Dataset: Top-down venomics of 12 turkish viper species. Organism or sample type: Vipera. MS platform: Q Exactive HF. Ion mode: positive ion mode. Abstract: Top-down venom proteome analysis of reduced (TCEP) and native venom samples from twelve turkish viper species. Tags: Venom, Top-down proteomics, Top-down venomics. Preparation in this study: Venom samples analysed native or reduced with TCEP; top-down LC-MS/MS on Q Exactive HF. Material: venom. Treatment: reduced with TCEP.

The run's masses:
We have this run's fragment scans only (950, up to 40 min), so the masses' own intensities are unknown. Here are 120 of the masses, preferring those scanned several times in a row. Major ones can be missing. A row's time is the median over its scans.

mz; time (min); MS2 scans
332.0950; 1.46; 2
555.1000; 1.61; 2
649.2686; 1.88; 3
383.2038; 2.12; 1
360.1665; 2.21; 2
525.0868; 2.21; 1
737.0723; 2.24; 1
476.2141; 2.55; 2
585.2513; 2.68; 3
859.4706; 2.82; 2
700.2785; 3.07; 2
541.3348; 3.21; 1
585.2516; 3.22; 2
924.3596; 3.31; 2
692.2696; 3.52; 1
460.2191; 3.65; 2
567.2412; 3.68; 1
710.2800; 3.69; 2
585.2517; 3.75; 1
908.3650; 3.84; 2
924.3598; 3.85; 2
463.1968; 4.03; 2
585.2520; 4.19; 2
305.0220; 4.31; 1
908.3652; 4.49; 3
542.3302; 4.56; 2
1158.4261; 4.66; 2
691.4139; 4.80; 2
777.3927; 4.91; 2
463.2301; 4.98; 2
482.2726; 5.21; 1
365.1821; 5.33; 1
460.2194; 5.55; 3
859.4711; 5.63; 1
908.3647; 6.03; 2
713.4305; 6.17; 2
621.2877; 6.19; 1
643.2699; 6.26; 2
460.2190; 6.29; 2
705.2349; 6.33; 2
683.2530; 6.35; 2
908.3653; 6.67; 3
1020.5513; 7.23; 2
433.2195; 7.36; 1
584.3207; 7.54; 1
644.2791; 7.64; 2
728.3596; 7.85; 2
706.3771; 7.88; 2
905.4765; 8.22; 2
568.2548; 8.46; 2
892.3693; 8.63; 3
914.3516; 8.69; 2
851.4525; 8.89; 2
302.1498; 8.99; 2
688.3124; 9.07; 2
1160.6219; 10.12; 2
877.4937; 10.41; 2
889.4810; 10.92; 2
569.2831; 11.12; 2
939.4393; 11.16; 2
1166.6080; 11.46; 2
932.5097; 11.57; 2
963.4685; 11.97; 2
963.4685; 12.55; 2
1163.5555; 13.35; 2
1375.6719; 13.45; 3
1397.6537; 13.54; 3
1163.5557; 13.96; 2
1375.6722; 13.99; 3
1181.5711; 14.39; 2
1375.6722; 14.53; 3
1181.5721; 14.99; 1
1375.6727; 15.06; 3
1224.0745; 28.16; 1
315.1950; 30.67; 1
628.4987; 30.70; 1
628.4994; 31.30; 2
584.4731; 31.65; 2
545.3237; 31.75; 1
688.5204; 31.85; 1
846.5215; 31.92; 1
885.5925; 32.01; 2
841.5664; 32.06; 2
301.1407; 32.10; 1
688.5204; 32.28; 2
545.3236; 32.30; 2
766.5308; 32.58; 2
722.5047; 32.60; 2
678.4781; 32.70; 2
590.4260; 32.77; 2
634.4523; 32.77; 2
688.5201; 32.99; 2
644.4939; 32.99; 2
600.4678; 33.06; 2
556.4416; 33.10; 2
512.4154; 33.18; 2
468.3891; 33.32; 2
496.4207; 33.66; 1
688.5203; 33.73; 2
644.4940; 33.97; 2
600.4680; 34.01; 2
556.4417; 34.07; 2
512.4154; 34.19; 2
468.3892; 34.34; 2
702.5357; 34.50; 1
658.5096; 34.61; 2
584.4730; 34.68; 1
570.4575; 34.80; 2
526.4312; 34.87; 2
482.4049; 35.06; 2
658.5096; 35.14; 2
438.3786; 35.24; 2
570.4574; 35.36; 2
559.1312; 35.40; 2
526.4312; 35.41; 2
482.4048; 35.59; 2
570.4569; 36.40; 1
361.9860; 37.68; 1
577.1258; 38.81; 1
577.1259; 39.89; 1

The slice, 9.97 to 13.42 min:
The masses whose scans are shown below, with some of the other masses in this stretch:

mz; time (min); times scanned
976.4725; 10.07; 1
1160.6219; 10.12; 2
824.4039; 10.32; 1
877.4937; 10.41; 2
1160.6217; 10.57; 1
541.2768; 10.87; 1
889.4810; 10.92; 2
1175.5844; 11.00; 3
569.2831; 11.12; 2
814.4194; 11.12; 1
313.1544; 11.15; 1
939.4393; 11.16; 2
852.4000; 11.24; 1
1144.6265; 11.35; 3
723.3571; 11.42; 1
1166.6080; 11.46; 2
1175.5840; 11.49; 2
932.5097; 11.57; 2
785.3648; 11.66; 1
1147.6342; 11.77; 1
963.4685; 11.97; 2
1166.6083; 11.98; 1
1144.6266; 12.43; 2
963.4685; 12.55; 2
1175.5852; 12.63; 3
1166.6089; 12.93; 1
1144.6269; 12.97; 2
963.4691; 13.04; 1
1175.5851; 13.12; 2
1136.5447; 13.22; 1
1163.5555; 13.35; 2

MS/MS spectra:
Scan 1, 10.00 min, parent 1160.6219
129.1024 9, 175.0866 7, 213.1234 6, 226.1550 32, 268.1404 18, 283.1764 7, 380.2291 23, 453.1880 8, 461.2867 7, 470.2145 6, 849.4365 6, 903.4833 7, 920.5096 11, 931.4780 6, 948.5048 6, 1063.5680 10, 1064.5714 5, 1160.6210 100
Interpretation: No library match. Formula: undetermined.

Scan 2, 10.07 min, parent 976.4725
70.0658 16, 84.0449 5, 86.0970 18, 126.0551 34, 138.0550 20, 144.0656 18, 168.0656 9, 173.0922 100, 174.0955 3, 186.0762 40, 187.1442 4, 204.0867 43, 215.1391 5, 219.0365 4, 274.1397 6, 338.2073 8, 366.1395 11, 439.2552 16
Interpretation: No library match. Formula: undetermined. Small ions: 173.0922 C7H13N2O3+, 144.0656 C6H10NO3+, 126.0551 C6H8NO2+, 86.0970 C5H12N+, 70.0658 C4H8N+. Commonly read as 86.0970 (leucine or isoleucine immonium), 70.0658 (proline immonium), though other structures fit.

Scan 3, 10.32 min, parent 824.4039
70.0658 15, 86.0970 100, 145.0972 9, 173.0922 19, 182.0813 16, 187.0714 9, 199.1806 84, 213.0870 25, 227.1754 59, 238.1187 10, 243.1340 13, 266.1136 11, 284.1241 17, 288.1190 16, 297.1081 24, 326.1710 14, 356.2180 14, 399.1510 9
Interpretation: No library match. Formula: undetermined. Small ions: 173.0922 C7H13N2O3+, 145.0972 C6H13N2O2+, 86.0970 C5H12N+, 70.0658 C4H8N+. Commonly read as 86.0970 (leucine or isoleucine immonium), 70.0658 (proline immonium), though other structures fit.

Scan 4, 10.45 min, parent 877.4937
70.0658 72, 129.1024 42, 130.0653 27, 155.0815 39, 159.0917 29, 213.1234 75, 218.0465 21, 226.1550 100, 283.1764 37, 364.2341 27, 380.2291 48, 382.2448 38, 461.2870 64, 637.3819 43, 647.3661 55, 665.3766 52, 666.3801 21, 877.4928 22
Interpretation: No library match. Formula: undetermined. Small ions: 159.0917 C10H11N2+, 130.0653 C9H8N+, 70.0658 C4H8N+. Commonly read as 159.0917 (tryptophan immonium), 130.0653 (indole methylene), 70.0658 (proline immonium), though other structures fit.

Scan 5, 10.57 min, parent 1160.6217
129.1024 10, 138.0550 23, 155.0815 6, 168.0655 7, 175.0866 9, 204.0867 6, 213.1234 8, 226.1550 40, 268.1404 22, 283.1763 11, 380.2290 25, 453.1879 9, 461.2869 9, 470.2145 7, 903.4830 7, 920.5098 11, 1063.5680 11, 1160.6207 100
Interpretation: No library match. Formula: undetermined.

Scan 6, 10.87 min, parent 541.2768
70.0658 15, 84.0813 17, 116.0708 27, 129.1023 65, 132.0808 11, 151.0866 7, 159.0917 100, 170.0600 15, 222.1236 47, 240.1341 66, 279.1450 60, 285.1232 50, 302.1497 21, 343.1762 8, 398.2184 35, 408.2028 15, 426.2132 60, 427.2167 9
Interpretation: Ion C27H37N6O6+, likely [M+H]+ of C27H36N6O6; structure open. (p = 0.99).
Assigned peaks: 70.0658 = C4H8N+; 84.0813 = C5H10N+; 116.0708 = C5H10NO2+; 129.1023 = C6H13N2O+; 132.0808 = C9H10N+; 151.0866 = C8H11N2O+; 159.0917 = C10H11N2+; 170.0600 = C11H8NO+; 222.1236 = C11H16N3O2+; 240.1341 = C11H18N3O3+; 279.1450 = C13H19N4O3+; 343.1762 = C18H23N4O3+; 398.2184 = C21H28N5O3+; 408.2028 = C22H26N5O3+; 426.2132 = C22H28N5O4+

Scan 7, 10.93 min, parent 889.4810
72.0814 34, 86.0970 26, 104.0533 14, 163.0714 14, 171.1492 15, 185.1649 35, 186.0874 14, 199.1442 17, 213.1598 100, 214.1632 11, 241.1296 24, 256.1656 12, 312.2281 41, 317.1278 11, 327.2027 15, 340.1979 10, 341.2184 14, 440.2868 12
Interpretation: Ion C38H69N10O12S+, likely [M+H]+ of C38H68N10O12S; structure open. (p = 0.82).
Assigned peaks: 72.0814 = C4H10N+; 86.0970 = C5H12N+; 104.0533 = C4H10NS+; 163.0714 = C5H11N2O4+; 171.1492 = C9H19N2O+; 185.1649 = C10H21N2O+; 186.0874 = C7H12N3O3+; 199.1442 = C10H19N2O2+; 213.1598 = C11H21N2O2+; 256.1656 = C12H22N3O3+; 312.2281 = C16H30N3O3+

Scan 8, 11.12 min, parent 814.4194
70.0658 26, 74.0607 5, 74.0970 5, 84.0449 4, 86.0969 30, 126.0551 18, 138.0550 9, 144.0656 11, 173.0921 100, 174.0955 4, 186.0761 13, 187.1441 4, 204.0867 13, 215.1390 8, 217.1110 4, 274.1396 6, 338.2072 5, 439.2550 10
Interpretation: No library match. Formula: undetermined. Small ions: 173.0921 C7H13N2O3+, 144.0656 C6H10NO3+, 126.0551 C6H8NO2+, 86.0969 C5H12N+, 70.0658 C4H8N+. Commonly read as 86.0969 (leucine or isoleucine immonium), 70.0658 (proline immonium), though other structures fit.

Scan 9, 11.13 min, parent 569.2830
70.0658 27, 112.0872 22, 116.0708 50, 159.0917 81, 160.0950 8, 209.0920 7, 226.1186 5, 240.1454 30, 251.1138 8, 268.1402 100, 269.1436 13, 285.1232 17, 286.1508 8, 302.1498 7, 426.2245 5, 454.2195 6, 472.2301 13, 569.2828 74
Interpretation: Ion C27H37N8O6+, likely [M+H]+ of C27H36N8O6; structure open. (p = 0.99). Class: Polypeptides.
Assigned peaks: 70.0658 = C4H8N+; 112.0872 = C5H10N3+; 116.0708 = C5H10NO2+; 159.0917 = C10H11N2+; 209.0920 = C10H13N2O3+; 226.1186 = C10H16N3O3+; 251.1138 = C11H15N4O3+; 426.2245 = C21H28N7O3+; 454.2195 = C22H28N7O4+; 472.2301 = C22H30N7O5+; 569.2828 = precursor
Possible structures for C27H36N8O6 [M+H]+ (probability): N=C(N)NCCCC(NC(=O)C1CCC(=O)N1)C(=O)NC(Cc1c[nH]c2ccccc12)C(=O)N1CCCC1C(=O)O (in silico) 0.21; other 0.79

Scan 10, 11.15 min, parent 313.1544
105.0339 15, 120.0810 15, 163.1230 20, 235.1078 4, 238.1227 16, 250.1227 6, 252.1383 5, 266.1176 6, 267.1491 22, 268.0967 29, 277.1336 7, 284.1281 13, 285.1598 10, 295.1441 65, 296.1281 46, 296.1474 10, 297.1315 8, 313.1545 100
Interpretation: Ion C18H21N2O3+, likely [M+H]+ of C18H20N2O3; structure open. (p = 0.83).
Assigned peaks: 105.0339 = C7H5O+; 120.0810 = C8H10N+; 163.1230 = C10H15N2+; 235.1078 = C12H15N2O3+; 238.1227 = C16H16NO+; 250.1227 = C17H16NO+; 252.1383 = C17H18NO+; 266.1176 = C17H16NO2+; 267.1491 = C17H19N2O+; 268.0967 = C16H14NO3+; 277.1336 = C18H17N2O+; 284.1281 = C17H18NO3+; 285.1598 = C17H21N2O2+; 295.1441 = C18H19N2O2+; 296.1281 = C18H18NO3+; 313.1545 = precursor

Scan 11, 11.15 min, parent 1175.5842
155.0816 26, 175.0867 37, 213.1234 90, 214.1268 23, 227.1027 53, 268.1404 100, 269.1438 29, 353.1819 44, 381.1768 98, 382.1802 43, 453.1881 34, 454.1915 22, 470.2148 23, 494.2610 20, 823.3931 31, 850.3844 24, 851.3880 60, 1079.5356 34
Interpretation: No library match. Formula: undetermined.

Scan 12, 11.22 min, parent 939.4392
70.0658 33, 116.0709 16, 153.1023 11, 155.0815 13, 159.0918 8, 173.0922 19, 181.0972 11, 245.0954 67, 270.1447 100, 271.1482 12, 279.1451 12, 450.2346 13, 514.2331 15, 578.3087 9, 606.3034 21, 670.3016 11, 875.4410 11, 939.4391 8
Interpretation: Ion C44H63N10O11S+, likely [M+H]+ of C44H62N10O11S; structure open. (p = 0.99). Class: Carboxylic acids and derivatives.
Assigned peaks: 70.0658 = C4H8N+; 116.0709 = C5H10NO2+; 153.1023 = C8H13N2O+; 155.0815 = C7H11N2O2+; 159.0918 = C10H11N2+; 173.0922 = C7H13N2O3+; 181.0972 = C9H13N2O2+; 875.4410 = C43H59N10O10+; 939.4391 = precursor

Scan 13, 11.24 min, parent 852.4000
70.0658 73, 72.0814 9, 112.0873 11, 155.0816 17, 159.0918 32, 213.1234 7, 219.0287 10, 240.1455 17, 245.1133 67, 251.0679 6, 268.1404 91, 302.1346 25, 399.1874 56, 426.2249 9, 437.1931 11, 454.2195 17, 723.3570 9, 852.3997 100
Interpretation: Ion C39H54N11O11+, likely [M+H]+ of C39H53N11O11; structure open. (p = 0.99). Class: Polypeptides.
Assigned peaks: 70.0658 = C4H8N+; 72.0814 = C4H10N+; 112.0873 = C5H10N3+; 155.0816 = C7H11N2O2+; 159.0918 = C10H11N2+; 213.1234 = C10H17N2O3+; 219.0287 = C11H7O5+; 245.1133 = C10H17N2O5+; 302.1346 = C12H20N3O6+; 852.3997 = precursor

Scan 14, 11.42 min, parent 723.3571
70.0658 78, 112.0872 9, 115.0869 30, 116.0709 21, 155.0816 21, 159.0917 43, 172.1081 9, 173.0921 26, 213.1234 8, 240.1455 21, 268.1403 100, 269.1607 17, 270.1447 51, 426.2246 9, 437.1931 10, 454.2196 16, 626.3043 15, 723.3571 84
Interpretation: Ion C34H47N10O8+, likely [M+H]+ of C34H46N10O8; structure open. (p = 0.99). Class: Polypeptides.
Assigned peaks: 70.0658 = C4H8N+; 112.0872 = C5H10N3+; 115.0869 = C5H11N2O+; 116.0709 = C5H10NO2+; 155.0816 = C7H11N2O2+; 159.0917 = C10H11N2+; 172.1081 = C7H14N3O2+; 173.0921 = C7H13N2O3+; 213.1234 = C10H17N2O3+; 270.1447 = C12H20N3O4+; 626.3043 = C29H40N9O7+; 723.3571 = precursor
Possible structures for C34H46N10O8 [M+H]+ (probability): N=C(N)NCCCC(NC(=O)C1CCC(=O)N1)C(=O)NC(Cc1c[nH]c2ccccc12)C(=O)N1CCCC1C(=O)NCC(=O)N1CCCC1C(=O)O (in silico) 0.20; other 0.80

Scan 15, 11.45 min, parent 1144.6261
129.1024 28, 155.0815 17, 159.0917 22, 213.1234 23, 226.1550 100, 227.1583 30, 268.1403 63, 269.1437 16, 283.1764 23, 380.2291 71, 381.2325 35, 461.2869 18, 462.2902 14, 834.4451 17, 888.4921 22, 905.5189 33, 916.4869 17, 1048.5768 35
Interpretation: Best ion formula, uncertain: C55H82N15O12+. (p = 0.59).
Assigned peaks: 129.1024 = C6H13N2O+; 155.0815 = C7H11N2O2+; 159.0917 = C10H11N2+; 213.1234 = C10H17N2O3+; 226.1550 = C11H20N3O2+; 1048.5768 = C54H74N13O9+

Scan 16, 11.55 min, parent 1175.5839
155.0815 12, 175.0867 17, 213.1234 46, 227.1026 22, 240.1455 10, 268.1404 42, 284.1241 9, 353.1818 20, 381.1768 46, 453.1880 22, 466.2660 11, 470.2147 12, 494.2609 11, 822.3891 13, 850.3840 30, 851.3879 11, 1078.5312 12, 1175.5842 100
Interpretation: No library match. Formula: undetermined.

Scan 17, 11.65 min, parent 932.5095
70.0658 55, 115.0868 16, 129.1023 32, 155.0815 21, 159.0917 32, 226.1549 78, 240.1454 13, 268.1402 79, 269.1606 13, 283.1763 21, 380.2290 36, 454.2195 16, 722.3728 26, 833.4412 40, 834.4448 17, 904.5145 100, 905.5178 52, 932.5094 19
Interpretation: Ion C45H66N13O9+, likely [M+H]+ of C45H65N13O9; structure open. (p = 0.77).
Assigned peaks: 70.0658 = C4H8N+; 115.0868 = C5H11N2O+; 129.1023 = C6H13N2O+; 155.0815 = C7H11N2O2+; 159.0917 = C10H11N2+; 226.1549 = C11H20N3O2+; 833.4412 = C40H57N12O8+; 904.5145 = C44H66N13O8+; 932.5094 = precursor

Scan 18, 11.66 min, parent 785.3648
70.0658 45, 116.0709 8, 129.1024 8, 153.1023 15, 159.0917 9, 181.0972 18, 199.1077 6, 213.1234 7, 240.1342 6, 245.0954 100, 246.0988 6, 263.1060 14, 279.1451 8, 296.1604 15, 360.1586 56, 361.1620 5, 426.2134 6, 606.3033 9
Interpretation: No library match. Formula: undetermined. Small ions: 159.0917 C10H11N2+, 129.1024 C6H13N2O+, 116.0709 C5H10NO2+, 70.0658 C4H8N+. Commonly read as 70.0658 (proline immonium), though other structures fit.

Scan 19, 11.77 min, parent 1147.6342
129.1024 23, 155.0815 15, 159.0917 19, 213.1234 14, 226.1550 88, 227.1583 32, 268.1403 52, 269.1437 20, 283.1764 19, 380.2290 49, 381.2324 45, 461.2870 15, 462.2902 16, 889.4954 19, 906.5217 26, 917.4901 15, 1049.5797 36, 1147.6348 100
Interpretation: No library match. Formula: undetermined. Small ions: 159.0917 C10H11N2+. Commonly read as 159.0917 (tryptophan immonium), though other structures fit.

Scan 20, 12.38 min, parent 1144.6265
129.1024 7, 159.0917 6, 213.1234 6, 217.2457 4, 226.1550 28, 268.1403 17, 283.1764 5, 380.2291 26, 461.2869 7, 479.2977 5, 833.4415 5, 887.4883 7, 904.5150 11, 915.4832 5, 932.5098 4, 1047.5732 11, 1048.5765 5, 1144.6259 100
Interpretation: Best ion formula, uncertain: C55H82N15O12+. (p = 0.59).
Assigned peaks: 129.1024 = C6H13N2O+; 159.0917 = C10H11N2+; 213.1234 = C10H17N2O3+; 226.1550 = C11H20N3O2+; 1047.5732 = C50H75N14O11+; 1144.6259 = precursor

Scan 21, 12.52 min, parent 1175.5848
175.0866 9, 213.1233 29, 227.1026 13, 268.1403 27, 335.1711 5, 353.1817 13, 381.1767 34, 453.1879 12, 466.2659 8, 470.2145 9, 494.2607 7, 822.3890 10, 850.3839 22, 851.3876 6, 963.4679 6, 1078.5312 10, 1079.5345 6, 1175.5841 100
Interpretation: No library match. Formula: undetermined.

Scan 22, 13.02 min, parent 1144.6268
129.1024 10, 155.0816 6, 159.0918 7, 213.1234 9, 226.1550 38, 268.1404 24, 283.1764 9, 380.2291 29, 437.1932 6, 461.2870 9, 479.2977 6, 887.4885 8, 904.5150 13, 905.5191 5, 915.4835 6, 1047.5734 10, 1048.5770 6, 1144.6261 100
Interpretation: Best ion formula, uncertain: C55H82N15O12+. (p = 0.59).
Assigned peaks: 129.1024 = C6H13N2O+; 155.0816 = C7H11N2O2+; 159.0918 = C10H11N2+; 213.1234 = C10H17N2O3+; 226.1550 = C11H20N3O2+; 1047.5734 = C50H75N14O11+; 1048.5770 = C54H74N13O9+; 1144.6261 = precursor

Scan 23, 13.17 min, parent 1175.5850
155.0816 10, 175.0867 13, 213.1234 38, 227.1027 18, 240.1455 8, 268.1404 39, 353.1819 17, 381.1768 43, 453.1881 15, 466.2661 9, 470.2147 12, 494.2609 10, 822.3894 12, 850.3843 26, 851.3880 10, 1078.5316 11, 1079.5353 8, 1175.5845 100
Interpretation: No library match. Formula: undetermined.

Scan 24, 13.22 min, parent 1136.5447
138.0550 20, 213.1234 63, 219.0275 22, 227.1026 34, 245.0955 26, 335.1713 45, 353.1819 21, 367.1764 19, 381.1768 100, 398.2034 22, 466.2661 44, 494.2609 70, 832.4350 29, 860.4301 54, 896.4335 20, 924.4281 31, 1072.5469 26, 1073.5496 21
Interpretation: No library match. Formula: undetermined.

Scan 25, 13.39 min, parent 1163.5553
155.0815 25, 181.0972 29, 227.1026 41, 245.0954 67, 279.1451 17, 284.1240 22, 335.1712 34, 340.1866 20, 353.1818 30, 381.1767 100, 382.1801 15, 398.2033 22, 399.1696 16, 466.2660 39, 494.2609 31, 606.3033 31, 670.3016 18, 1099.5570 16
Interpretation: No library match. Formula: undetermined.

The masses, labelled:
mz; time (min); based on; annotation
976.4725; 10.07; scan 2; unassigned
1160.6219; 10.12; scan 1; unassigned
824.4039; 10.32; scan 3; unassigned
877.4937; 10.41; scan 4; unassigned
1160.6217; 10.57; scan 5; unassigned
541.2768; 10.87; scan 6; probably C27H36N6O6 [M+H]+
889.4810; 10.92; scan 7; probably C38H68N10O12S [M+H]+
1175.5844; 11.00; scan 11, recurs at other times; unassigned (perhaps background, or a peak's tail)
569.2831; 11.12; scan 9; probably C27H36N8O6 [M+H]+
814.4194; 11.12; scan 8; unassigned
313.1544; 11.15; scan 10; probably C18H20N2O3 [M+H]+
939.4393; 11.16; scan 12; probably C44H62N10O11S [M+H]+
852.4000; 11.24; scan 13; probably C39H53N11O11 [M+H]+
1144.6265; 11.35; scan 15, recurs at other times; tentatively C55H82N15O12+ (perhaps background, or a peak's tail)
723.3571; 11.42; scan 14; probably C34H46N10O8 [M+H]+
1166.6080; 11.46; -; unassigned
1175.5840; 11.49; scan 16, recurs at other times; unassigned (perhaps background, or a peak's tail)
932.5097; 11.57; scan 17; probably C45H65N13O9 [M+H]+
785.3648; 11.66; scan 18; unassigned
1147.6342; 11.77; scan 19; unassigned
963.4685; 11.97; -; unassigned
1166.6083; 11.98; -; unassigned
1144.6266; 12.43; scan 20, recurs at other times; tentatively C55H82N15O12+ (perhaps background, or a peak's tail)
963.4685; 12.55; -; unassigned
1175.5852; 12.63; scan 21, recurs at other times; unassigned (perhaps background, or a peak's tail)
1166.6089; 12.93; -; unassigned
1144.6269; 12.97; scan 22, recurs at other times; tentatively C55H82N15O12+ (perhaps background, or a peak's tail)
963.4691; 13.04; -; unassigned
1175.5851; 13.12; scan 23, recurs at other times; unassigned (perhaps background, or a peak's tail)
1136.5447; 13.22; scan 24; unassigned
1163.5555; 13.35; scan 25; unassigned